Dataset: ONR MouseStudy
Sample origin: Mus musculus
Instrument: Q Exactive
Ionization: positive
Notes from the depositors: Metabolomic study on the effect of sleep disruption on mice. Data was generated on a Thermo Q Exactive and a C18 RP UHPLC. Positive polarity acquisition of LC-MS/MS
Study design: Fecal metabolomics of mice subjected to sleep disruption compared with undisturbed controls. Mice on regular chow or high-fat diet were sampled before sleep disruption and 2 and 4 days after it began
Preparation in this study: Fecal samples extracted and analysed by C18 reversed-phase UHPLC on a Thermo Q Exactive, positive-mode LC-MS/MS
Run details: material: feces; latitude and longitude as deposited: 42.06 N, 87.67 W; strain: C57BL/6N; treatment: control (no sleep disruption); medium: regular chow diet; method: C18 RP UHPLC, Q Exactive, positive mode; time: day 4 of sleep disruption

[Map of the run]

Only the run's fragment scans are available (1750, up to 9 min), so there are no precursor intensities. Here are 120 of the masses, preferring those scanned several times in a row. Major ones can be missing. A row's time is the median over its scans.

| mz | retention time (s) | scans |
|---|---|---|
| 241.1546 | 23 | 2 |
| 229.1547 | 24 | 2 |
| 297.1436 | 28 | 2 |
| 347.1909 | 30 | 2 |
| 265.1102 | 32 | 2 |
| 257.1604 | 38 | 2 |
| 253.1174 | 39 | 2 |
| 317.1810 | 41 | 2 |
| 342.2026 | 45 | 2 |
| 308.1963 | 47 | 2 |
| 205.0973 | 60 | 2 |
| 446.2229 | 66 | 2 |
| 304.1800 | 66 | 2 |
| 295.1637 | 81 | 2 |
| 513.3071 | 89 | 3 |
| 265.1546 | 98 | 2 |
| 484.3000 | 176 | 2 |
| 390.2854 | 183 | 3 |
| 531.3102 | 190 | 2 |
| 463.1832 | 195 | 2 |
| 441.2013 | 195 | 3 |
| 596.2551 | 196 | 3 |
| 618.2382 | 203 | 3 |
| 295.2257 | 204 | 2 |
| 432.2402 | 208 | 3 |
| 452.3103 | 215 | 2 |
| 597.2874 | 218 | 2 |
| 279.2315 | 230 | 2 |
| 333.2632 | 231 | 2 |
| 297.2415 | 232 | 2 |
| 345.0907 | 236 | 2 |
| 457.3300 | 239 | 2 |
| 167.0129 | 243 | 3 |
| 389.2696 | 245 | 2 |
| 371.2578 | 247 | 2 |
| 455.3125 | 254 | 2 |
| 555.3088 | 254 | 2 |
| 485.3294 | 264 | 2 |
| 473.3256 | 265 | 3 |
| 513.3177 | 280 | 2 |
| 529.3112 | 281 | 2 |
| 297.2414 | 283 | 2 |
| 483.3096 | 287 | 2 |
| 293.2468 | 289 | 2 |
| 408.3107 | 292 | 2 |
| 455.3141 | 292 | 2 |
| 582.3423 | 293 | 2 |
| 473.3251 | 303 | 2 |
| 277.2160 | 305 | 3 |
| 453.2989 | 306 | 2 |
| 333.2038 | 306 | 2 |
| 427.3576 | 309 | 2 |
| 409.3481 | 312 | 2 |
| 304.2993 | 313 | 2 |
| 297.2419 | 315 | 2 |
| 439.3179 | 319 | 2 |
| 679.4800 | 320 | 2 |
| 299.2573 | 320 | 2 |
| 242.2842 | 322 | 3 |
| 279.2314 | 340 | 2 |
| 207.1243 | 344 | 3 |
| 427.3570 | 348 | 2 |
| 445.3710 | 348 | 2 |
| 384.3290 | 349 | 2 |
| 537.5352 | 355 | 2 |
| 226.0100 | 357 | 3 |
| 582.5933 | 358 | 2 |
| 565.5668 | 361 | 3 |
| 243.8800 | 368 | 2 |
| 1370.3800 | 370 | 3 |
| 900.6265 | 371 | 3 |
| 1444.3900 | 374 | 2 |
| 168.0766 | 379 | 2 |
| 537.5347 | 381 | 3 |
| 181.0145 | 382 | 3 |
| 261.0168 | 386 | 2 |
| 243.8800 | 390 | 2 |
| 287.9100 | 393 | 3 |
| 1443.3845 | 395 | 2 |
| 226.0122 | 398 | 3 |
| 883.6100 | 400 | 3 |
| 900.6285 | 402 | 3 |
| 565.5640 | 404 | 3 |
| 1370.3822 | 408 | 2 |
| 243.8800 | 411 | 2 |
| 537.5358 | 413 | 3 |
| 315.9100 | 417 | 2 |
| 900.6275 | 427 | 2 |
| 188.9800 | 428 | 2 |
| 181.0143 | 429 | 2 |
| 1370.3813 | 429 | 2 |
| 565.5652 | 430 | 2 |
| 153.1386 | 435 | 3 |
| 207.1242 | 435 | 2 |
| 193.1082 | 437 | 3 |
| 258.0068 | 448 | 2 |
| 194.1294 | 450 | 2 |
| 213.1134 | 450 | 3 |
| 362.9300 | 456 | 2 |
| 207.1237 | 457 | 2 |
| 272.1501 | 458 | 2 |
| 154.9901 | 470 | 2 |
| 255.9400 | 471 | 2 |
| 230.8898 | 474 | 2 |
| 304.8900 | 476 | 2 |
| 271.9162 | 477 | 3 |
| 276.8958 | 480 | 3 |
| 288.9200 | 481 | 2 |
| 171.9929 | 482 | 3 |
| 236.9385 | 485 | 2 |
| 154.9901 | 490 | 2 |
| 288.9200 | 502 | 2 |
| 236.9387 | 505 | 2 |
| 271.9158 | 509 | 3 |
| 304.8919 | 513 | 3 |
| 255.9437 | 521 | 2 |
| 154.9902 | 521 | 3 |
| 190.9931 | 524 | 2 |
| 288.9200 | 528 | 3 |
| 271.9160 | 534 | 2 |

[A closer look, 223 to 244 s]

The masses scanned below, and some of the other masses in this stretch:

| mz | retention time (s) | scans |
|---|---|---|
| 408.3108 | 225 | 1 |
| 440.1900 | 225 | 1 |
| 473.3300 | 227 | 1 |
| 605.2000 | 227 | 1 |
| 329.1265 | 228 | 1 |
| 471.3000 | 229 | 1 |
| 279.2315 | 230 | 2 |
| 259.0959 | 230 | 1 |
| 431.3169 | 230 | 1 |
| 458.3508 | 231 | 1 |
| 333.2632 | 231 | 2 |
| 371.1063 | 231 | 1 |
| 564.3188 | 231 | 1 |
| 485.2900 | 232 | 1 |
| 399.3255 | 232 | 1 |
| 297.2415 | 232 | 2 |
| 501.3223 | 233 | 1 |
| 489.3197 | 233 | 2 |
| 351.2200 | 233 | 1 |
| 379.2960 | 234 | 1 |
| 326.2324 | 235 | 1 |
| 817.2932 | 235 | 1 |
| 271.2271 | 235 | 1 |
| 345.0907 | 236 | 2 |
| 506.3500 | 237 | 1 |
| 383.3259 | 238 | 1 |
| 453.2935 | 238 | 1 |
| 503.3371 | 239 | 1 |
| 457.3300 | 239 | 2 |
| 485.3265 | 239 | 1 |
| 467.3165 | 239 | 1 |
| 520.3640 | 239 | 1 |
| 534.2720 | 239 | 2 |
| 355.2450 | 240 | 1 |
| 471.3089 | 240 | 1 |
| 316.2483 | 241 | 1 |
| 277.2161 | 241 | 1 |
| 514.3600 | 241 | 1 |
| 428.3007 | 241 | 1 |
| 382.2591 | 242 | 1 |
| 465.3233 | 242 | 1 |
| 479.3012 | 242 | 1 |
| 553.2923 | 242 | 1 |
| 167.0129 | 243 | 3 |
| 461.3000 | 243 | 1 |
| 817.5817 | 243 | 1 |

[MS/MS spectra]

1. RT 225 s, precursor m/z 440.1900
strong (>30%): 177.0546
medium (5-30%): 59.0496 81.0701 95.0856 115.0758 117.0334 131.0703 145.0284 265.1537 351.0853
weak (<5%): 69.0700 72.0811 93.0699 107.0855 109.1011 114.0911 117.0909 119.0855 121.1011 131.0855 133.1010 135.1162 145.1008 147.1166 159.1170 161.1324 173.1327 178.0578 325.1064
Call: Formula candidates: C21H30NO9+, score 0.35. Small ions: 115.0758 C6H11O2+, 95.0856 C7H11+, 81.0701 C6H9+, 59.0496 C3H7O+.

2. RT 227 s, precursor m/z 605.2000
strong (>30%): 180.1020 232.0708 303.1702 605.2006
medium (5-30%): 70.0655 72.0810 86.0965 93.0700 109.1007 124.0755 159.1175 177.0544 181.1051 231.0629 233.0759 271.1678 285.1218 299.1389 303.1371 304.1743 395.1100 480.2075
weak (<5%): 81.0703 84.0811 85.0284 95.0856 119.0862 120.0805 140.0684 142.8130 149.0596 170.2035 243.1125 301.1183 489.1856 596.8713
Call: Small ions: 159.1175 C12H15+, 109.1007 C8H13+, 93.0700 C7H9+, 86.0965 C5H12N+, 72.0810 C4H10N+, 70.0655 C4H8N+. Commonly read as 86.0965 (leucine or isoleucine immonium), though other structures fit.

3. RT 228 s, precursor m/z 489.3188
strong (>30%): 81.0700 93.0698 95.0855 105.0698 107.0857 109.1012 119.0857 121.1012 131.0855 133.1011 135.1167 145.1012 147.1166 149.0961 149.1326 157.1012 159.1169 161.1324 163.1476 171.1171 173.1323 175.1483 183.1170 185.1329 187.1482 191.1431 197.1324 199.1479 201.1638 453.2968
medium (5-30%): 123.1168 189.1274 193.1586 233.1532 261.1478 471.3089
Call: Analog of Bridgesigenin A (CC1(CO)CC2C3=CCC4C5(C)CCC(O)C(C)(C)C5CCC4(C)C3(C)C3CC2(CC1O)C(=O)O3); mass difference +1.9793, +O -CH2. Formula C29H44O6, [M+H]+. The link is tentative.
Peak assignments: 105.0698 = C8H9+ | 107.0857 = C8H11+ | 109.1012 = C8H13+ | 119.0857 = C9H11+ | 121.1012 = C9H13+ | 123.1168 = C9H15+ | 131.0855 = C10H11+ | 133.1011 = C10H13+ | 135.1167 = C10H15+ | 145.1012 = C11H13+ | 147.1166 = C11H15+ | 149.0961 = C10H13O+ | 149.1326 = C11H17+ | 157.1012 = C12H13+ | 159.1169 = C12H15+ | 161.1324 = C12H17+ | 163.1476 = C12H19+ | 171.1171 = C13H15+ | 173.1323 = C13H17+ | 175.1483 = C13H19+ | 183.1170 = C14H15+ | 185.1329 = C14H17+ | 187.1482 = C14H19+ | 189.1274 = C13H17O+ | 191.1431 = C13H19O+ | 193.1586 = C13H21O+ | 197.1324 = C15H17+ | 199.1479 = C15H19+ | 201.1638 = C15H21+ | 233.1532 = C15H21O2+

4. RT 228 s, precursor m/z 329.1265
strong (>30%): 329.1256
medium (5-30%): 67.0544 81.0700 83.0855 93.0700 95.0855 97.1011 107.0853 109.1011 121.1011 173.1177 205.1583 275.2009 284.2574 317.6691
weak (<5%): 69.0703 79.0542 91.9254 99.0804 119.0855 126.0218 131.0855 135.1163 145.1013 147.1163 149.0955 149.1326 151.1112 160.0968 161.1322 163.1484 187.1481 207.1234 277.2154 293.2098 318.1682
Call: Small ions: 173.1177 C9H17O3+, 163.1484 C12H19+, 161.1322 C12H17+, 149.1326 C11H17+, 147.1163 C11H15+, 145.1013 C11H13+, 135.1163 C10H15+, 131.0855 C10H11+, 121.1011 C9H13+, 119.0855 C9H11+, 109.1011 C8H13+, 107.0853 C8H11+, 97.1011 C7H13+, 95.0855 C7H11+, 93.0700 C7H9+, 83.0855 C6H11+, 81.0700 C6H9+, 79.0542 C6H7+, 69.0703 C5H9+, 67.0544 C5H7+.

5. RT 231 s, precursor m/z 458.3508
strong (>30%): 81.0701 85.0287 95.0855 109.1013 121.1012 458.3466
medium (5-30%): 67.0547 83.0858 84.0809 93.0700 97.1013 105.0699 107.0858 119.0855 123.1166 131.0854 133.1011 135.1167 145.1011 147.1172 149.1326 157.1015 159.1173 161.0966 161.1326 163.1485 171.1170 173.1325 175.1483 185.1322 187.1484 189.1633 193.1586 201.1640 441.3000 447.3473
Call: Tentatively the lipid CAR 18:1;O2 (C25H47NO6, [M+H]+). This scan alone may not settle the call. Estimated probability 0.62.
Peak assignments: 67.0547 = C5H7+ | 81.0701 = C6H9+ | 83.0858 = C6H11+ | 84.0809 = C5H10N+ | 85.0287 = C4H5O2+ | 93.0700 = C7H9+ | 95.0855 = C7H11+ | 97.1013 = C7H13+ | 105.0699 = C8H9+ | 107.0858 = C8H11+ | 109.1013 = C8H13+ | 119.0855 = C9H11+ | 121.1012 = C9H13+ | 123.1166 = C9H15+ | 131.0854 = C10H11+ | 133.1011 = C10H13+ | 135.1167 = C10H15+ | 145.1011 = C11H13+ | 147.1172 = C11H15+ | 149.1326 = C11H17+ | 157.1015 = C12H13+ | 159.1173 = C12H15+ | 161.0966 = C11H13O+ | 161.1326 = C12H17+ | 163.1485 = C12H19+ | 171.1170 = C13H15+ | 173.1325 = C13H17+ | 175.1483 = C13H19+ | 185.1322 = C14H17+ | 187.1484 = C14H19+ | 189.1633 = C14H21+ | 193.1586 = C13H21O+ | 201.1640 = C15H21+ | 458.3466 = C25H48NO6+ (precursor)

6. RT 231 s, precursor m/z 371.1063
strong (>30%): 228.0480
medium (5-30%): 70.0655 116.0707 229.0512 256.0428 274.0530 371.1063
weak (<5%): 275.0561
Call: Composition C19H19N2O4S+; not identified further. Estimated probability 0.97.
Peak assignments: 70.0655 = C4H8N+ | 116.0707 = C5H10NO2+ | 228.0480 = C13H10NOS+ | 256.0428 = C14H10NO2S+ | 274.0530 = C14H12NO3S+ (C5H7NO lost) | 371.1063 = C19H19N2O4S+ (precursor)

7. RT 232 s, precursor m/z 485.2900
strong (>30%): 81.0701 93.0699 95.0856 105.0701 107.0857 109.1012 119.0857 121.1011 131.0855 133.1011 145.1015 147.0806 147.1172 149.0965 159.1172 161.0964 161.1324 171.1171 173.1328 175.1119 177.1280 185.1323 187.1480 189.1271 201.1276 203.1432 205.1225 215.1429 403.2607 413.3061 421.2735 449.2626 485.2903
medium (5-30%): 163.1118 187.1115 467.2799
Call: C29H41O6+; most likely C29H40O6 as [M+H]+. No structure assigned. Estimated probability 0.87.
Peak assignments: 81.0701 = C6H9+ | 93.0699 = C7H9+ | 95.0856 = C7H11+ | 105.0701 = C8H9+ | 107.0857 = C8H11+ | 109.1012 = C8H13+ | 119.0857 = C9H11+ | 121.1011 = C9H13+ | 131.0855 = C10H11+ | 133.1011 = C10H13+ | 145.1015 = C11H13+ | 147.0806 = C10H11O+ | 147.1172 = C11H15+ | 149.0965 = C10H13O+ | 159.1172 = C12H15+ | 161.0964 = C11H13O+ | 161.1324 = C12H17+ | 163.1118 = C11H15O+ | 171.1171 = C13H15+ | 173.1328 = C13H17+ | 175.1119 = C12H15O+ | 177.1280 = C12H17O+ | 185.1323 = C14H17+ | 187.1115 = C13H15O+ | 187.1480 = C14H19+ | 189.1271 = C13H17O+ | 201.1276 = C14H17O+ | 203.1432 = C14H19O+ | 205.1225 = C13H17O2+ | 215.1429 = C15H19O+ | 413.3061 = C27H41O3+ (C2O3 lost) | 421.2735 = C28H37O3+ (CH2O2 + H2O lost) | 467.2799 = C29H39O5+ (H2O lost) | 485.2903 = C29H41O6+ (precursor)

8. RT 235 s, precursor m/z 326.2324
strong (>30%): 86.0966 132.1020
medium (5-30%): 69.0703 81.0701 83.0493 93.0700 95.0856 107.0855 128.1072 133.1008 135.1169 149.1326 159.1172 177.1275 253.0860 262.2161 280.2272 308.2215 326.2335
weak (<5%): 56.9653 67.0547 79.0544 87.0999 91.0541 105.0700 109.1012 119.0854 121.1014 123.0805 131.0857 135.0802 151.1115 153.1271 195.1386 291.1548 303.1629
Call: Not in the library, but it fragments like JA-L-Ile (CCC=CCC1C(=O)CCC1CC(=O)NC(C(=O)O)C(C)CC) offset by +2.0157 = +H2. Formula C18H31NO4, [M+H]+. The link is tentative.
Peak assignments: 67.0547 = C5H7+ | 69.0703 = C5H9+ | 79.0544 = C6H7+ | 81.0701 = C6H9+ | 83.0493 = C5H7O+ | 86.0966 = C5H12N+ | 91.0541 = C7H7+ | 93.0700 = C7H9+ | 95.0856 = C7H11+ | 105.0700 = C8H9+ | 107.0855 = C8H11+ | 109.1012 = C8H13+ | 119.0854 = C9H11+ | 121.1014 = C9H13+ | 123.0805 = C8H11O+ | 128.1072 = C7H14NO+ | 131.0857 = C10H11+ | 132.1020 = C6H14NO2+ | 133.1008 = C10H13+ | 135.1169 = C10H15+ | 149.1326 = C11H17+ | 151.1115 = C10H15O+ | 153.1271 = C10H17O+ | 177.1275 = C12H17O+ | 195.1386 = C12H19O2+ | 262.2161 = C17H28NO+ (CH2O2 + H2O lost) | 280.2272 = C17H30NO2+ (CH2O2 lost) | 308.2215 = C18H30NO3+ (H2O lost) | 326.2335 = C18H32NO4+ (precursor)

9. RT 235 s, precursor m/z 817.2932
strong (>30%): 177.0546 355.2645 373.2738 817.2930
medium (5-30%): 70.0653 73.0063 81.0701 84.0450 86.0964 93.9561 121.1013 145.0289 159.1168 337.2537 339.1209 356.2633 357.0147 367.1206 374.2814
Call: Ion formula probably C44H46N2NaO12+. Another ion of the same compound would help confirm this. Estimated probability 0.68.
Peak assignments: 70.0653 = C4H8N+ | 81.0701 = C6H9+ | 84.0450 = C4H6NO+ | 86.0964 = C5H12N+ | 121.1013 = C9H13+ | 145.0289 = C9H5O2+ | 159.1168 = C12H15+ | 177.0546 = C10H9O3+ | 337.2537 = C24H33O+ | 355.2645 = C24H35O2+ | 817.2930 = C44H46N2NaO12+ (precursor)

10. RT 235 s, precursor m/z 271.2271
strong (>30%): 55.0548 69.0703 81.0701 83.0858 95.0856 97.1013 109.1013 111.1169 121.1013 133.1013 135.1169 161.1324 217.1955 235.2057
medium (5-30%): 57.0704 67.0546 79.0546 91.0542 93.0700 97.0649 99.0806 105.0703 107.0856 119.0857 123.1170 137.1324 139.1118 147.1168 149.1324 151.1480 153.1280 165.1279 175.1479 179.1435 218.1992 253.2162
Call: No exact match. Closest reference: 16-hydroxypalmitic acid, O=C(O)CCCCCCCCCCCCCCCO ([M+H]+ 273.2424), shifted by -2.0157 (-H2). That gives C16H30O3 ([M+H]+). Likely change: two fewer hydrogens (one more ring or double bond). The scaffold is a hypothesis.
Peak assignments: 55.0548 = C4H7+ | 57.0704 = C4H9+ | 67.0546 = C5H7+ | 69.0703 = C5H9+ | 79.0546 = C6H7+ | 81.0701 = C6H9+ | 83.0858 = C6H11+ | 91.0542 = C7H7+ | 93.0700 = C7H9+ | 95.0856 = C7H11+ | 97.0649 = C6H9O+ | 97.1013 = C7H13+ | 99.0806 = C6H11O+ | 105.0703 = C8H9+ | 107.0856 = C8H11+ | 109.1013 = C8H13+ | 111.1169 = C8H15+ | 119.0857 = C9H11+ | 121.1013 = C9H13+ | 123.1170 = C9H15+ | 133.1013 = C10H13+ | 135.1169 = C10H15+ | 137.1324 = C10H17+ | 139.1118 = C9H15O+ | 147.1168 = C11H15+ | 149.1324 = C11H17+ | 153.1280 = C10H17O+ | 175.1479 = C13H19+ | 217.1955 = C16H25+ (3 H2O lost) | 235.2057 = C16H27O+ (2 H2O lost) | 253.2162 = C16H29O2+ (H2O lost)

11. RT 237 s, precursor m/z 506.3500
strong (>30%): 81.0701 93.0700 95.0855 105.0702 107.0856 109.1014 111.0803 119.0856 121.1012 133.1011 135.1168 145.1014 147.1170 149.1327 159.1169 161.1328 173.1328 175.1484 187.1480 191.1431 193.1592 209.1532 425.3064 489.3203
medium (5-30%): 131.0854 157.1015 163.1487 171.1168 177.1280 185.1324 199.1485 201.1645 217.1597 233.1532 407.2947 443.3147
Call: Elutes with scan 3, and the two masses fit one molecule, C29H44O6, as [M+H]+ there and [M+NH4]+ here. The ion is then C29H48NO6+.
Peak assignments: 81.0701 = C6H9+ | 93.0700 = C7H9+ | 95.0855 = C7H11+ | 105.0702 = C8H9+ | 107.0856 = C8H11+ | 109.1014 = C8H13+ | 111.0803 = C7H11O+ | 119.0856 = C9H11+ | 121.1012 = C9H13+ | 131.0854 = C10H11+ | 133.1011 = C10H13+ | 135.1168 = C10H15+ | 145.1014 = C11H13+ | 147.1170 = C11H15+ | 149.1327 = C11H17+ | 157.1015 = C12H13+ | 159.1169 = C12H15+ | 161.1328 = C12H17+ | 163.1487 = C12H19+ | 171.1168 = C13H15+ | 173.1328 = C13H17+ | 175.1484 = C13H19+ | 177.1280 = C12H17O+ | 185.1324 = C14H17+ | 187.1480 = C14H19+ | 191.1431 = C13H19O+ | 193.1592 = C13H21O+ | 199.1485 = C15H19+ | 201.1645 = C15H21+ | 209.1532 = C13H21O2+ | 217.1597 = C15H21O+ | 233.1532 = C15H21O2+ | 407.2947 = C28H39O2+ | 425.3064 = C28H41O3+ | 443.3147 = C28H43O4+ (CH5NO2 lost) | 489.3203 = C29H45O6+ (NH3 lost)

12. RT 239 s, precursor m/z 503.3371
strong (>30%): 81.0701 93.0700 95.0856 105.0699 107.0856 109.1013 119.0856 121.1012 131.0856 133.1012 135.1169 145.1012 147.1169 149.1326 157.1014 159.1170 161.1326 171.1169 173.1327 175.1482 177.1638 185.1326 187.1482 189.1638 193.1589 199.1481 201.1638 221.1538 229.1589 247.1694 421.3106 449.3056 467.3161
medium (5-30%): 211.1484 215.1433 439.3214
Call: Level 3: C30H46O6 | [M+H]+ | ilexgeninA or isomer | CC1CCC2(C(=O)O)CCC3(C)C(=CCC4C5(C)CCC(O)C(C)(C(=O)O)C5CCC43C)C2C1(C)O.
Peak assignments: 81.0701 = C6H9+ | 93.0700 = C7H9+ | 95.0856 = C7H11+ | 105.0699 = C8H9+ | 107.0856 = C8H11+ | 109.1013 = C8H13+ | 119.0856 = C9H11+ | 121.1012 = C9H13+ | 131.0856 = C10H11+ | 133.1012 = C10H13+ | 135.1169 = C10H15+ | 145.1012 = C11H13+ | 147.1169 = C11H15+ | 149.1326 = C11H17+ | 157.1014 = C12H13+ | 159.1170 = C12H15+ | 161.1326 = C12H17+ | 171.1169 = C13H15+ | 173.1327 = C13H17+ | 175.1482 = C13H19+ | 177.1638 = C13H21+ | 185.1326 = C14H17+ | 187.1482 = C14H19+ | 189.1638 = C14H21+ | 193.1589 = C13H21O+ | 199.1481 = C15H19+ | 201.1638 = C15H21+ | 221.1538 = C14H21O2+ | 247.1694 = C16H23O2+ | 421.3106 = C29H41O2+ | 439.3214 = C29H43O3+ (CH2O2 + H2O lost) | 467.3161 = C30H43O4+ (2 H2O lost)

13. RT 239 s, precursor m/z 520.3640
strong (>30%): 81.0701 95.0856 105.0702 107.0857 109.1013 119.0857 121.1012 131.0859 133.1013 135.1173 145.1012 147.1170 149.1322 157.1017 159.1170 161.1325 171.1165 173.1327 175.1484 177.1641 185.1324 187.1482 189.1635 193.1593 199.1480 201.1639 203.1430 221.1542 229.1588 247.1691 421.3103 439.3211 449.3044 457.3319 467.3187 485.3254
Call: Comes out with scan 12, and the two masses fit one molecule, C30H46O6, as [M+H]+ there and [M+NH4]+ here. The ion is then C30H50NO6+.
Peak assignments: 81.0701 = C6H9+ | 95.0856 = C7H11+ | 105.0702 = C8H9+ | 107.0857 = C8H11+ | 109.1013 = C8H13+ | 119.0857 = C9H11+ | 121.1012 = C9H13+ | 131.0859 = C10H11+ | 133.1013 = C10H13+ | 135.1173 = C10H15+ | 145.1012 = C11H13+ | 147.1170 = C11H15+ | 149.1322 = C11H17+ | 157.1017 = C12H13+ | 159.1170 = C12H15+ | 161.1325 = C12H17+ | 171.1165 = C13H15+ | 173.1327 = C13H17+ | 175.1484 = C13H19+ | 177.1641 = C13H21+ | 185.1324 = C14H17+ | 187.1482 = C14H19+ | 189.1635 = C14H21+ | 193.1593 = C13H21O+ | 199.1480 = C15H19+ | 201.1639 = C15H21+ | 203.1430 = C14H19O+ | 221.1542 = C14H21O2+ | 229.1588 = C16H21O+ | 247.1691 = C16H23O2+ | 421.3103 = C29H41O2+ | 439.3211 = C29H43O3+ | 449.3044 = C30H41O3+ | 457.3319 = C29H45O4+ (CH5NO2 lost) | 467.3187 = C30H43O4+ (2 H2O + NH3 lost) | 485.3254 = C30H45O5+ (H2O + NH3 lost)

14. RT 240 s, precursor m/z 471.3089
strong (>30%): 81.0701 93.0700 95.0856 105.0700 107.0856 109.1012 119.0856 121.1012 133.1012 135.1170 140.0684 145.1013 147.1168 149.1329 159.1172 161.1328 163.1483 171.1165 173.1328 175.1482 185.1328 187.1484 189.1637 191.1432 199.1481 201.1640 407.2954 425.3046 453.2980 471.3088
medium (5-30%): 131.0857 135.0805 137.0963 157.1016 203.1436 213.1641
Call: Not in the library, but it fragments like a known compound (CC1(C(=O)O)CCC2(C)CCC3(C)C(=C2C1)CC(=O)C1C2(C)CCC(=O)C(C)(C)C2CCC13C) offset by +1.9793 = +O -CH2. So [M+H]+ of C29H42O5. Treat the relationship as a lead only.
Peak assignments: 81.0701 = C6H9+ | 93.0700 = C7H9+ | 95.0856 = C7H11+ | 105.0700 = C8H9+ | 107.0856 = C8H11+ | 109.1012 = C8H13+ | 119.0856 = C9H11+ | 121.1012 = C9H13+ | 131.0857 = C10H11+ | 133.1012 = C10H13+ | 135.0805 = C9H11O+ | 135.1170 = C10H15+ | 137.0963 = C9H13O+ | 145.1013 = C11H13+ | 147.1168 = C11H15+ | 149.1329 = C11H17+ | 157.1016 = C12H13+ | 159.1172 = C12H15+ | 161.1328 = C12H17+ | 163.1483 = C12H19+ | 171.1165 = C13H15+ | 173.1328 = C13H17+ | 175.1482 = C13H19+ | 187.1484 = C14H19+ | 189.1637 = C14H21+ | 191.1432 = C13H19O+ | 199.1481 = C15H19+ | 425.3046 = C28H41O3+ (CH2O2 lost) | 453.2980 = C29H41O4+ (H2O lost) | 471.3088 = C29H43O5+ (precursor)

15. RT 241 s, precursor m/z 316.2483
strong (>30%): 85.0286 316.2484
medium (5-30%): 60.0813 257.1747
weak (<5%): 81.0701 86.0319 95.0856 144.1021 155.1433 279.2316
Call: [M+H]+ of CAR 10:0, C17H33NO4; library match, given at the level the spectrum supports.
Peak assignments: 60.0813 = C3H10N+ | 81.0701 = C6H9+ | 85.0286 = C4H5O2+ | 95.0856 = C7H11+ | 144.1021 = C7H14NO2+ | 155.1433 = C10H19O+ | 257.1747 = C14H25O4+ (C3H9N lost) | 316.2484 = C17H34NO4+ (precursor)

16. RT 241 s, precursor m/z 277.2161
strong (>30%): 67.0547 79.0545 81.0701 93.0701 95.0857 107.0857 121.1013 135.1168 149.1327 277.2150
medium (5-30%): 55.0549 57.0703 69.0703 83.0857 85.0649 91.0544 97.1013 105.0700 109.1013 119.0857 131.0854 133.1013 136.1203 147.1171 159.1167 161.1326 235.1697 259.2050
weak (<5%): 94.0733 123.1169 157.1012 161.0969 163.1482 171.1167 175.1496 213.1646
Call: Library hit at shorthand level: FA 18:3;O | C18H30O3 | [M+H-H2O]+. Only the carbons, unsaturation and extra oxygens of the chain are known.
Peak assignments: 55.0549 = C4H7+ | 57.0703 = C4H9+ | 67.0547 = C5H7+ | 69.0703 = C5H9+ | 79.0545 = C6H7+ | 81.0701 = C6H9+ | 83.0857 = C6H11+ | 85.0649 = C5H9O+ | 91.0544 = C7H7+ | 93.0701 = C7H9+ | 95.0857 = C7H11+ | 97.1013 = C7H13+ | 105.0700 = C8H9+ | 107.0857 = C8H11+ | 109.1013 = C8H13+ | 119.0857 = C9H11+ | 121.1013 = C9H13+ | 123.1169 = C9H15+ | 131.0854 = C10H11+ | 133.1013 = C10H13+ | 135.1168 = C10H15+ | 147.1171 = C11H15+ | 149.1327 = C11H17+ | 159.1167 = C12H15+ | 161.1326 = C12H17+ | 163.1482 = C12H19+ | 235.1697 = C15H23O2+ (C3H6 lost) | 259.2050 = C18H27O+ (H2O lost) | 277.2150 = C18H29O2+ (precursor)

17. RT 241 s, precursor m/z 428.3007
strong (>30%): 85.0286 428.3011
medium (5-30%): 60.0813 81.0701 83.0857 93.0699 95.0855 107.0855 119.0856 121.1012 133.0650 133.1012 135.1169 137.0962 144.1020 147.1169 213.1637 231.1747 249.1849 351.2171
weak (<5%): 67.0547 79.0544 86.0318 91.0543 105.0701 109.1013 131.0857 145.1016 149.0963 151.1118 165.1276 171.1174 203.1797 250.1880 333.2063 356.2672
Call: Fragments are those of a acylcarnitine. Mass fits CAR 16:2;O2, C23H41NO6, as [M+H]+.
Peak assignments: 60.0813 = C3H10N+ | 67.0547 = C5H7+ | 79.0544 = C6H7+ | 81.0701 = C6H9+ | 83.0857 = C6H11+ | 85.0286 = C4H5O2+ | 93.0699 = C7H9+ | 95.0855 = C7H11+ | 107.0855 = C8H11+ | 109.1013 = C8H13+ | 119.0856 = C9H11+ | 121.1012 = C9H13+ | 131.0857 = C10H11+ | 133.0650 = C9H9O+ | 133.1012 = C10H13+ | 135.1169 = C10H15+ | 137.0962 = C9H13O+ | 144.1020 = C7H14NO2+ | 147.1169 = C11H15+ | 151.1118 = C10H15O+ | 203.1797 = C15H23+ | 213.1637 = C16H21+ | 231.1747 = C16H23O+ | 249.1849 = C16H25O2+ | 333.2063 = C20H29O4+ | 351.2171 = C20H31O5+ | 428.3011 = C23H42NO6+ (precursor)

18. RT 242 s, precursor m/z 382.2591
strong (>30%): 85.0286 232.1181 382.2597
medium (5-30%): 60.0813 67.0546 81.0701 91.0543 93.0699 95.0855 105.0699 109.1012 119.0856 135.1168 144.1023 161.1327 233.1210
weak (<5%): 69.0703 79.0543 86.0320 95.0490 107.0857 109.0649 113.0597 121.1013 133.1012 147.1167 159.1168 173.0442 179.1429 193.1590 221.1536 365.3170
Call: [M+H]+ of CAR 14:3;O, C21H35NO5 (rule-based lipid annotation).
Peak assignments: 60.0813 = C3H10N+ | 67.0546 = C5H7+ | 79.0543 = C6H7+ | 81.0701 = C6H9+ | 85.0286 = C4H5O2+ | 91.0543 = C7H7+ | 93.0699 = C7H9+ | 95.0855 = C7H11+ | 105.0699 = C8H9+ | 109.1012 = C8H13+ | 119.0856 = C9H11+ | 133.1012 = C10H13+ | 135.1168 = C10H15+ | 144.1023 = C7H14NO2+ | 161.1327 = C12H17+ | 173.0442 = C7H9O5+ | 221.1536 = C14H21O2+ | 232.1181 = C10H18NO5+ | 382.2597 = C21H36NO5+ (precursor)

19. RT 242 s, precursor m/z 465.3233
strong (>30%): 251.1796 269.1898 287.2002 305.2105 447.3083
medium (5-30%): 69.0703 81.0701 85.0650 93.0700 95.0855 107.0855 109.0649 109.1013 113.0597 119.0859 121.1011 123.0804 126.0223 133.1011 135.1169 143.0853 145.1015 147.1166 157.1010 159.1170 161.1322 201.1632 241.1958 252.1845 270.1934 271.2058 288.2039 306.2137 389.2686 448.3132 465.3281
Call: C27H45O6+; most likely C27H44O6 as [M+H]+. No structure assigned. Estimated probability 0.95.
Peak assignments: 69.0703 = C5H9+ | 81.0701 = C6H9+ | 85.0650 = C5H9O+ | 93.0700 = C7H9+ | 95.0855 = C7H11+ | 107.0855 = C8H11+ | 109.0649 = C7H9O+ | 109.1013 = C8H13+ | 113.0597 = C6H9O2+ | 119.0859 = C9H11+ | 121.1011 = C9H13+ | 123.0804 = C8H11O+ | 133.1011 = C10H13+ | 135.1169 = C10H15+ | 143.0853 = C11H11+ | 145.1015 = C11H13+ | 147.1166 = C11H15+ | 157.1010 = C12H13+ | 159.1170 = C12H15+ | 161.1322 = C12H17+ | 201.1632 = C15H21+ | 241.1958 = C18H25+ | 251.1796 = C19H23+ | 271.2058 = C19H27O+ | 287.2002 = C19H27O2+ | 305.2105 = C19H29O3+ | 389.2686 = C24H37O4+ (C3H8O2 lost) | 447.3083 = C27H43O5+ (H2O lost)

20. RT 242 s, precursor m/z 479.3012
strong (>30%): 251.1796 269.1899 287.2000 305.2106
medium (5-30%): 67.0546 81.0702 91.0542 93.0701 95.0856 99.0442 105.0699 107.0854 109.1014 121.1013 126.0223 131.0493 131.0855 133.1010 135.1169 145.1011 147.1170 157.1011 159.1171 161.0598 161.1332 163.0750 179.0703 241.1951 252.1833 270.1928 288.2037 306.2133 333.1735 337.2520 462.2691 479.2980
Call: C27H43O7+; most likely C27H42O7 as [M+H]+. No structure assigned. Estimated probability 0.97.
Peak assignments: 67.0546 = C5H7+ | 81.0702 = C6H9+ | 91.0542 = C7H7+ | 93.0701 = C7H9+ | 95.0856 = C7H11+ | 99.0442 = C5H7O2+ | 105.0699 = C8H9+ | 107.0854 = C8H11+ | 109.1014 = C8H13+ | 121.1013 = C9H13+ | 131.0493 = C9H7O+ | 131.0855 = C10H11+ | 133.1010 = C10H13+ | 135.1169 = C10H15+ | 145.1011 = C11H13+ | 147.1170 = C11H15+ | 157.1011 = C12H13+ | 159.1171 = C12H15+ | 161.0598 = C10H9O2+ | 161.1332 = C12H17+ | 163.0750 = C10H11O2+ | 179.0703 = C10H11O3+ | 241.1951 = C18H25+ | 251.1796 = C19H23+ | 269.1899 = C19H25O+ | 287.2000 = C19H27O2+ | 305.2106 = C19H29O3+ | 337.2520 = C24H33O+ | 479.2980 = C27H43O7+ (precursor)

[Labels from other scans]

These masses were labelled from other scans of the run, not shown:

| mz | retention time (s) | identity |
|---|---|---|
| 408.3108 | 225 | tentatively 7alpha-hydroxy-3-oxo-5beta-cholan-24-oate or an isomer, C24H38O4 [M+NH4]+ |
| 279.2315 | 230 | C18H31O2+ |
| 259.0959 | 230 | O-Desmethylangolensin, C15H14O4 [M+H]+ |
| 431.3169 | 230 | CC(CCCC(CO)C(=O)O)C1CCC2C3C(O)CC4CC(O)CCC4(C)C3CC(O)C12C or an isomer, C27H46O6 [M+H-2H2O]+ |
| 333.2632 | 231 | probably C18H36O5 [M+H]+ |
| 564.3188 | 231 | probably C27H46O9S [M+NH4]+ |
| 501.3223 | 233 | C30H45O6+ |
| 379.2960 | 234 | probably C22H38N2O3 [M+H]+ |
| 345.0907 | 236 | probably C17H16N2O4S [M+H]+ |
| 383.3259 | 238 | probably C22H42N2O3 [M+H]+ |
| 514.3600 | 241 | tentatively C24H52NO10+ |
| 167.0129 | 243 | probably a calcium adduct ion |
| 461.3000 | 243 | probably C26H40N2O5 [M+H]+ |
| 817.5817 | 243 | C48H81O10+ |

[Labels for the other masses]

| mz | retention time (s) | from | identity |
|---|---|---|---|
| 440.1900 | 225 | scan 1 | no label |
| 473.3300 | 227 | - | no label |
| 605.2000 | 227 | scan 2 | no label |
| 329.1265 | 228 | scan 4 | no label |
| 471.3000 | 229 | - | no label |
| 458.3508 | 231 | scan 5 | tentatively CAR 18:1;O2, C25H47NO6 [M+H]+ |
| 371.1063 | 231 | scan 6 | C19H19N2O4S+ |
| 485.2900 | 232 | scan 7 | probably C29H40O6 [M+H]+ |
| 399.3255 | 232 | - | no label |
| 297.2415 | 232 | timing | probably [M+H-2H2O]+ of the molecule that gives 333.2632 (C18H36O5) |
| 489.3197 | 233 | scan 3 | probably C29H44O6 [M+H]+ |
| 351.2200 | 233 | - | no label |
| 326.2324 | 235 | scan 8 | probably C18H31NO4 [M+H]+ |
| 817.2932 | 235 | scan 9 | tentatively C44H46N2NaO12+ |
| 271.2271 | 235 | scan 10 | probably C16H30O3 [M+H]+ |
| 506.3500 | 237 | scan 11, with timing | probably [M+NH4]+ of the molecule that gives 489.3197 (C29H44O6) |
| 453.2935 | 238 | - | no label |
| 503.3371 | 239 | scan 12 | tentatively ilexgeninA or an isomer, C30H46O6 [M+H]+ |
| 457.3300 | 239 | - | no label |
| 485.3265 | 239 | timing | probably [M+H-H2O]+ of the molecule that gives 503.3371 (tentatively ilexgeninA or an isomer) |
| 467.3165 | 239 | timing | probably [M+H-2H2O]+ of the molecule that gives 503.3371 (tentatively ilexgeninA or an isomer) |
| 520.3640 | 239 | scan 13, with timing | probably [M+NH4]+ of the molecule that gives 503.3371 (tentatively ilexgeninA or an isomer) |
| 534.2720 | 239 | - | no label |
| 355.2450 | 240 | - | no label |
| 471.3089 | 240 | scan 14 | probably C29H42O5 [M+H]+ |
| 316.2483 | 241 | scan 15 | putatively CAR 10:0, C17H33NO4 [M+H]+ |
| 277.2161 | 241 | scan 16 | putatively FA 18:3;O, C18H30O3 [M+H-H2O]+ |
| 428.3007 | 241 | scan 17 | CAR 16:2;O2, C23H41NO6 [M+H]+ |
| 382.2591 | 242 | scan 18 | CAR 14:3;O, C21H35NO5 [M+H]+ |
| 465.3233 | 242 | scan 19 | probably C27H44O6 [M+H]+ |
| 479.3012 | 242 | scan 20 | probably C27H42O7 [M+H]+ |
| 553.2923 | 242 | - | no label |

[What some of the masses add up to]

- At 231 s, 2 masses probably come from one molecule, C18H36O5: 333.2632 [M+H]+ and 297.2415 [M+H-2H2O]+.
- At 233 s, 2 masses probably come from one molecule, C29H44O6: 489.3197 [M+H]+ and 506.3500 [M+NH4]+.
- At 239 s, 4 masses probably come from one molecule, tentatively ilexgeninA or an isomer (C30H46O6): 503.3371 [M+H]+, 520.3640 [M+NH4]+, 485.3265 [M+H-H2O]+ and 467.3165 [M+H-2H2O]+.